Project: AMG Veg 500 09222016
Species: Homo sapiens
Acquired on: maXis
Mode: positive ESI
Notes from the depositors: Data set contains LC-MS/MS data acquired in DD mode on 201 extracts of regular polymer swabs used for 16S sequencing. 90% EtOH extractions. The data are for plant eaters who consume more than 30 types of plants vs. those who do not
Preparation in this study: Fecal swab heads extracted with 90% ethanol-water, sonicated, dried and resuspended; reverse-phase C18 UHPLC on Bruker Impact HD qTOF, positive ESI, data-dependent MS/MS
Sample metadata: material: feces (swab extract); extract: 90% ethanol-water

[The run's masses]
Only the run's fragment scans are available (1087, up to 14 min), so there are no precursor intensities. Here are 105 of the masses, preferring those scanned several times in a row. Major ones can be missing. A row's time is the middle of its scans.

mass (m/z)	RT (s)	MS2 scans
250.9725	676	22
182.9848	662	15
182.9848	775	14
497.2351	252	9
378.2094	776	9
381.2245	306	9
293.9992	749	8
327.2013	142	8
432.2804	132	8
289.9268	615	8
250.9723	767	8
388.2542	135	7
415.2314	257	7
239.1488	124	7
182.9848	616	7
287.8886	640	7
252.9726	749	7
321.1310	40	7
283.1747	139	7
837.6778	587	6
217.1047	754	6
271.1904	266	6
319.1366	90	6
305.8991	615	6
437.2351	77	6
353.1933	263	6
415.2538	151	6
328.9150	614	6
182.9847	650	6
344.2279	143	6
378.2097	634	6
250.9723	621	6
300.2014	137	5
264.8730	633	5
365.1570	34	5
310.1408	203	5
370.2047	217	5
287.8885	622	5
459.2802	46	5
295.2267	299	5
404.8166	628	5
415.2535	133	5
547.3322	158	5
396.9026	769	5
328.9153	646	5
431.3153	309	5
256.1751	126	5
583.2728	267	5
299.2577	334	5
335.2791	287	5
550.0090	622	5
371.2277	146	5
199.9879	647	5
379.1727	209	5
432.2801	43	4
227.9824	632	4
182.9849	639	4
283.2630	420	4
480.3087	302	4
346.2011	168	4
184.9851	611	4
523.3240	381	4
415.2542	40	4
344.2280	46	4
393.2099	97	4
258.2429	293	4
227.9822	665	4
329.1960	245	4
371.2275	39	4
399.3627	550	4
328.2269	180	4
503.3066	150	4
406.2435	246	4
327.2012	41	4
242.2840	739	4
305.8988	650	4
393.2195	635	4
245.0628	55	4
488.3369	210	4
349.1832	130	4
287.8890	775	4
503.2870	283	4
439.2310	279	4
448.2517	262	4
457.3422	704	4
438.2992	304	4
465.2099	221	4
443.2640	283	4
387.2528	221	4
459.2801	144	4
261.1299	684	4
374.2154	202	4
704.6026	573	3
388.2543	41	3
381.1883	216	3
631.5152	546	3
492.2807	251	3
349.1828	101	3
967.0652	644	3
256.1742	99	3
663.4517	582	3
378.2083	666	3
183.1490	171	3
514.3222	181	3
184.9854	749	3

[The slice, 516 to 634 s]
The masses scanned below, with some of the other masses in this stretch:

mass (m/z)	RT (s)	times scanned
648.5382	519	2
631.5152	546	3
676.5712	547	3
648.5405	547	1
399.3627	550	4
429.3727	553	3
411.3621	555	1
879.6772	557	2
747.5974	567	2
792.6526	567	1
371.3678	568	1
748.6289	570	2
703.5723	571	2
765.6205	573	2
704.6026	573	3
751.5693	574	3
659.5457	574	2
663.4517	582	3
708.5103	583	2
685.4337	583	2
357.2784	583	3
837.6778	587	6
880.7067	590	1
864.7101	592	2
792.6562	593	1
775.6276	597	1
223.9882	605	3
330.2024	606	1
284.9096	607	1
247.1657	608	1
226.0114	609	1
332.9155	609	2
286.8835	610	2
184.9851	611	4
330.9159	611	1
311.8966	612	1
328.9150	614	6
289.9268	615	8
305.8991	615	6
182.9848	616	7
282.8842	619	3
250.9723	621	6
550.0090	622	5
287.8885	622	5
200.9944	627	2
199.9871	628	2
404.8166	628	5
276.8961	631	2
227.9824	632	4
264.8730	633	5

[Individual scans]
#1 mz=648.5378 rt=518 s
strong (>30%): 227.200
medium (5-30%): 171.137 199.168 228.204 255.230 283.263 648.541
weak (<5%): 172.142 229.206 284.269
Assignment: Candidate ion formulas, none certain: C40H74NO3S+, score 0.62. If right, neutral C40H73NO3S, [M+H]+. If C40H74NO3S+: assigned ions: 255.230 C16H31O2+, 227.200 C14H27O2+, 199.168 C12H23O2+, 171.137 C10H19O2+.

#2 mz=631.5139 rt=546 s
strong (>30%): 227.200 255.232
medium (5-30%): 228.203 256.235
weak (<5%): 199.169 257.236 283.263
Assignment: Candidate ion formulas, none certain: C36H71O8+, score 0.56. If right, neutral C36H70O8, [M+H]+. If C36H71O8+: fragment formulas: 255.232 C16H31O2+, 227.200 C14H27O2+, 199.169 C12H23O2+.

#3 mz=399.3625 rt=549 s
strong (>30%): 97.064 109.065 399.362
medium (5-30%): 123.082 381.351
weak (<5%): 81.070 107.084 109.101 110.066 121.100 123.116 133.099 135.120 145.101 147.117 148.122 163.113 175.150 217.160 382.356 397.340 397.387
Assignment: Tentatively campest-4-en-3-one, CC(C)C(C)CCC(C)C1CCC2C3CCC4=CC(=O)CCC4(C)C3CCC12C (C28H46O, [M+H]+). Confidence 0.66. Class: Steroids and steroid derivatives.
Annotated peaks: m/z 81.070 C6H9+; m/z 97.064 C6H9O+; m/z 107.084 C8H11+; m/z 109.065 C7H9O+; m/z 109.101 C8H13+; m/z 121.100 C9H13+; m/z 123.116 C9H15+; m/z 145.101 C11H13+; m/z 147.117 C11H15+; m/z 381.351 C28H45+ (H2O lost); m/z 399.362 precursor
Possible structures for C28H46O [M+H]+ (probability): campest-4-en-3-one, CC(C)C(C)CCC(C)C1CCC2C3CCC4=CC(=O)CCC4(C)C3CCC12C (0.66); CCC(C)CCCC(C)C1CCC2C3CCC4=CC(=O)CCC4(C)C3CCC12C (0.03); none of these (0.31)

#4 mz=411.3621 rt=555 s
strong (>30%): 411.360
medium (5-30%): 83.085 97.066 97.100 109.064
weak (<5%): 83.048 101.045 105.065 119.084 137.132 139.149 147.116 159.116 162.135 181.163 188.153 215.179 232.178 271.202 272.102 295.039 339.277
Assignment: Likely formula C29H46O ([M+H]+, ion C29H47O+).

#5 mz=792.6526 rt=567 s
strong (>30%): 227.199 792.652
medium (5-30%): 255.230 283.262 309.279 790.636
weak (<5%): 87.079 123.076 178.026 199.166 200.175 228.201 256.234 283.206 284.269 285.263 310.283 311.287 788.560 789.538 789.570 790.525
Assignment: Ion formula probably C44H90NO10+. Confidence 0.59.
Annotated peaks: m/z 227.199 C14H27O2+; m/z 255.230 C16H31O2+; m/z 283.262 C18H35O2+; m/z 792.652 precursor
Possible structures for C44H86O10 [M+NH4]+ (probability): CCCCCCCCCCCCCCCCCC(=O)OCCOCCOCCOCCOCCOCCOCCOC(=O)CCCCCCCCCCC (0.44); none of these (0.56)

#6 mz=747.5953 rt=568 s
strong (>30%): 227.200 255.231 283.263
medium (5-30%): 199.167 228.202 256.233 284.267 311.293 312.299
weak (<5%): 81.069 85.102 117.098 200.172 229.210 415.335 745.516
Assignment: Likely CCCCCCCCCCCCCCCC(=O)OCCOCCOCCOCCOCCOCCOCCOC(=O)CCCCCCCCCCC or a close isomer (C42H82O10, [M+H]+). Confidence 0.71.
Annotated peaks: m/z 199.167 C12H23O2+; m/z 227.200 C14H27O2+; m/z 255.231 C16H31O2+; m/z 283.263 C18H35O2+; m/z 311.293 C20H39O2+

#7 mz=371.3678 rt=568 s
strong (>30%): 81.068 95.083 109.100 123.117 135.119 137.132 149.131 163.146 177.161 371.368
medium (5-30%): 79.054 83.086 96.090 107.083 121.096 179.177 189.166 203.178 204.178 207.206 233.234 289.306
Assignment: Ion formula probably C27H47+. This scan alone may not settle the call.

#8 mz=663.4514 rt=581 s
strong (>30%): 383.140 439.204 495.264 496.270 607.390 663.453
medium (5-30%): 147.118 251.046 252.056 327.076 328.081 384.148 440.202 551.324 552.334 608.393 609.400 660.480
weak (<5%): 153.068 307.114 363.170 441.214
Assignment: Likely Tris(2,4-di-tert-butylphenyl)phosphate, CC(C)(C)c1ccc(OP(=O)(Oc2ccc(C(C)(C)C)cc2C(C)(C)C)Oc2ccc(C(C)(C)C)cc2C(C)(C)C)c(C(C)(C)C)c1 (C42H63O4P, [M+H]+). Confidence 0.80. Class: Organic phosphoric acids and derivatives.
Annotated peaks: m/z 153.068 C12H9+; m/z 251.046 C12H12O4P+; m/z 327.076 C18H16O4P+; m/z 363.170 C20H28O4P+; m/z 383.140 C22H24O4P+; m/z 495.264 C30H40O4P+; m/z 496.270 C30H41O4P+•; m/z 551.324 C34H48O4P+; m/z 607.390 C38H56O4P+ (C4H8 lost); m/z 663.453 precursor
Possible structures for C42H63O4P [M+H]+ (probability): Tris(2,4-di-tert-butylphenyl)phosphate, CC(C)(C)c1ccc(OP(=O)(Oc2ccc(C(C)(C)C)cc2C(C)(C)C)Oc2ccc(C(C)(C)C)cc2C(C)(C)C)c(C(C)(C)C)c1 (0.80); none of these (0.20)

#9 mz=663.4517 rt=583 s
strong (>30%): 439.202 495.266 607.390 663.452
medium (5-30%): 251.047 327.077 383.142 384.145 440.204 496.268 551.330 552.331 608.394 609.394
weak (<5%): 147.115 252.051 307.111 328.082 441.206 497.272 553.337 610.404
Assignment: Putatively Tris(2,4-di-tert-butylphenyl)phosphate (C42H63O4P, [M+H]+): CC(C)(C)c1ccc(OP(=O)(Oc2ccc(C(C)(C)C)cc2C(C)(C)C)Oc2ccc(C(C)(C)C)cc2C(C)(C)C)c(C(C)(C)C)c1.
Annotated peaks: m/z 439.202 C26H32O4P+; m/z 607.390 C38H56O4P+ (C4H8 lost); m/z 663.452 precursor

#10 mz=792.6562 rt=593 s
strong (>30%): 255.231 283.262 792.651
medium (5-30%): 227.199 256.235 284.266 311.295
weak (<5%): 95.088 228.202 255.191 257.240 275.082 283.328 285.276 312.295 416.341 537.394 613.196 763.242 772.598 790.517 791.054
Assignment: [M+NH4]+ of C44H86O10; a weak lead is CCCCCCCCCCCCCCCCCC(=O)OCCOCCOCCOCCOCCOCCOCCOC(=O)CCCCCCCCCCC or something close to it. Confidence 0.56. Class: Glycerolipids.
Annotated peaks: m/z 227.199 C14H27O2+; m/z 255.231 C16H31O2+; m/z 283.262 C18H35O2+; m/z 792.651 precursor

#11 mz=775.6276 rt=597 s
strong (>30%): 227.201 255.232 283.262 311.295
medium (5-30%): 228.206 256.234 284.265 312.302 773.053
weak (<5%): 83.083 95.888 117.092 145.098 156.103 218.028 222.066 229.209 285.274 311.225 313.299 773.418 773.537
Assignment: Elutes with scan 10, and together they fit one molecule, C44H86O10, as [M+NH4]+ there and [M+H]+ here. So this ion is probably C44H87O10+.

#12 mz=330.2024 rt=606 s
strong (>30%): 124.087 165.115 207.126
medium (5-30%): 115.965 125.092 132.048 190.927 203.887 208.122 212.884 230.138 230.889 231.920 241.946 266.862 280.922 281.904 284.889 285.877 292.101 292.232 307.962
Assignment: By mass alone: 124.087 C6H10N3+.

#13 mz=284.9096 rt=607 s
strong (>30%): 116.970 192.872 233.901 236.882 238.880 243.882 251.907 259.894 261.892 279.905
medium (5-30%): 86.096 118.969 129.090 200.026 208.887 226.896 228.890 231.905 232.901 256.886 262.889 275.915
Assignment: Reads as inorganic or metal-containing ion. Confidence 0.65.

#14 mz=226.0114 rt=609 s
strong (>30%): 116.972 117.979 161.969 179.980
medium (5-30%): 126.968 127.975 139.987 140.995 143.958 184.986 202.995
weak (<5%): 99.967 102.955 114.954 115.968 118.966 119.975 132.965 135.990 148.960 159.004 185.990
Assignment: Reads as inorganic or metal-containing ion. Confidence 0.80.

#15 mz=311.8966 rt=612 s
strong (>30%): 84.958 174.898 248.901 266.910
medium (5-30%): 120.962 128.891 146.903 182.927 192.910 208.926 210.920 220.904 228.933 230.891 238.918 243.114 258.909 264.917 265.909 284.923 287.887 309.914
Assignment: Reads as inorganic or metal-containing ion. Confidence 0.80.

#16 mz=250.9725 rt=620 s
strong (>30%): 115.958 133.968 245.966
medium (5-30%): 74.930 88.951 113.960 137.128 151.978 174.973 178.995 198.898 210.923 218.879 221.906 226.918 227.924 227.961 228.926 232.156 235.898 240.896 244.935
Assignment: Reads as inorganic or metal-containing ion. Confidence 0.65.

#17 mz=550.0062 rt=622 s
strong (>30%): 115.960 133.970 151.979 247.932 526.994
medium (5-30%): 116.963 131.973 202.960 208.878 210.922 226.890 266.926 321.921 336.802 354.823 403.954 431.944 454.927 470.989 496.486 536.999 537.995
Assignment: Reads as inorganic or metal-containing ion. Confidence 0.65.

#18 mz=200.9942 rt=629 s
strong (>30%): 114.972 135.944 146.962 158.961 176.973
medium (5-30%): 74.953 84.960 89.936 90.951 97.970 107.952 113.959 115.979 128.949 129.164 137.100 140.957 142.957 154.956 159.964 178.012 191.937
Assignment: Reads as inorganic or metal-containing ion. Confidence 0.65.

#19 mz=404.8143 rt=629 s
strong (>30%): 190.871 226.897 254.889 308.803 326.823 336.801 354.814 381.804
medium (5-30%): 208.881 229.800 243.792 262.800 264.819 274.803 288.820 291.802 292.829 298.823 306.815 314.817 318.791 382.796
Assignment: Ion formula probably C8H6Cl5O4S2+. Much of the strong signal is not assigned to this ion.

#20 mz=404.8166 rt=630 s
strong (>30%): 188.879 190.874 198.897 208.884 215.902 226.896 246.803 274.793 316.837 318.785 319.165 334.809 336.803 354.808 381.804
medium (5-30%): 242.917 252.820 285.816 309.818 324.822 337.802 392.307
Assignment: Reads as inorganic or metal-containing ion. Confidence 0.65.

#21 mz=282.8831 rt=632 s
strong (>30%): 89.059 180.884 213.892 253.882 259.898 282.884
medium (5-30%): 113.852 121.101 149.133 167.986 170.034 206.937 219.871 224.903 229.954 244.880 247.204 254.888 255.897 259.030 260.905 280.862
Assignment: Reads as inorganic or metal-containing ion. Confidence 0.65.

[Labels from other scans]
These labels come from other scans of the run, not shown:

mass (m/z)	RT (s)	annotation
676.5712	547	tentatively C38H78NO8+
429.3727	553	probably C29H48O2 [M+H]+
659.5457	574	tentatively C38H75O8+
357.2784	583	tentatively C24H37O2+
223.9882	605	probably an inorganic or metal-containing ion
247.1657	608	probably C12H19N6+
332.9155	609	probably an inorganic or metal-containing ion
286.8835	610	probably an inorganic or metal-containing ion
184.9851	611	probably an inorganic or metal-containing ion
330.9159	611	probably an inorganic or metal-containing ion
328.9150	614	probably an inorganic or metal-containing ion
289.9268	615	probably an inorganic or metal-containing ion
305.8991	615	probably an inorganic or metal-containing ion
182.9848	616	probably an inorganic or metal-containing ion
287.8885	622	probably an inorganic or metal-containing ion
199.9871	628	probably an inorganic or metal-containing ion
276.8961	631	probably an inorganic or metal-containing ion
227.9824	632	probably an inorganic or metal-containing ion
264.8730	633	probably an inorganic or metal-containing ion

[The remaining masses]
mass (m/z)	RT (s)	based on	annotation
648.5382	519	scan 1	unassigned
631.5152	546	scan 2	unassigned
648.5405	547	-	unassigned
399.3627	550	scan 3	tentatively campest-4-en-3-one, C28H46O [M+H]+
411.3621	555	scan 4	probably C29H46O [M+H]+
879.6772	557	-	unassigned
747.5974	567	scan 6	likely CCCCCCCCCCCCCCCC(=O)OCCOCCOCCOCCOCCOCCOCCOC(=O)CCCCCCCCCCC or an isomer, C42H82O10 [M+H]+, usually a lab contaminant
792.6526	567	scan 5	tentatively C44H90NO10+
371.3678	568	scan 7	tentatively C27H47+
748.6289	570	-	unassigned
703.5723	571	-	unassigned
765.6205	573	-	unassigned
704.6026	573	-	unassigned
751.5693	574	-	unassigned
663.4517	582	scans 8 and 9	likely Tris(2,4-di-tert-butylphenyl)phosphate, C42H63O4P [M+H]+, usually a lab contaminant
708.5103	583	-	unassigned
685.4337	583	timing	probably [M+Na]+ of the molecule that gives 663.4517 (likely Tris(2,4-di-tert-butylphenyl)phosphate), usually a lab contaminant
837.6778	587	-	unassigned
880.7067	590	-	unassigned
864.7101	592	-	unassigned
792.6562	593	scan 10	tentatively CCCCCCCCCCCCCCCCCC(=O)OCCOCCOCCOCCOCCOCCOCCOC(=O)CCCCCCCCCCC or an isomer, C44H86O10 [M+NH4]+, usually a lab contaminant
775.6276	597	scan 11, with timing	probably [M+H]+ of the molecule that gives 792.6562 (C44H86O10), usually a lab contaminant
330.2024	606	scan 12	unassigned
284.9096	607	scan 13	probably an inorganic or metal-containing ion
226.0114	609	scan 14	probably an inorganic or metal-containing ion
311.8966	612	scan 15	probably an inorganic or metal-containing ion
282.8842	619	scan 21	probably an inorganic or metal-containing ion
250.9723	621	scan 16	probably an inorganic or metal-containing ion
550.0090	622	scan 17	probably an inorganic or metal-containing ion
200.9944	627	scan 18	probably an inorganic or metal-containing ion
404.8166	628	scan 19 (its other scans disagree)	tentatively C8H6Cl5O4S2+ (the spectrum may be mixed)

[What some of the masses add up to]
- At 582 s, 2 masses probably come from one molecule, likely Tris(2,4-di-tert-butylphenyl)phosphate (C42H63O4P), usually a lab contaminant: 663.4517 [M+H]+ and 685.4337 [M+Na]+.
- At 593 s, 2 masses probably come from one molecule, tentatively CCCCCCCCCCCCCCCCCC(=O)OCCOCCOCCOCCOCCOCCOCCOC(=O)CCCCCCCCCCC or an isomer (C44H86O10), usually a lab contaminant: 792.6562 [M+NH4]+ and 775.6276 [M+H]+.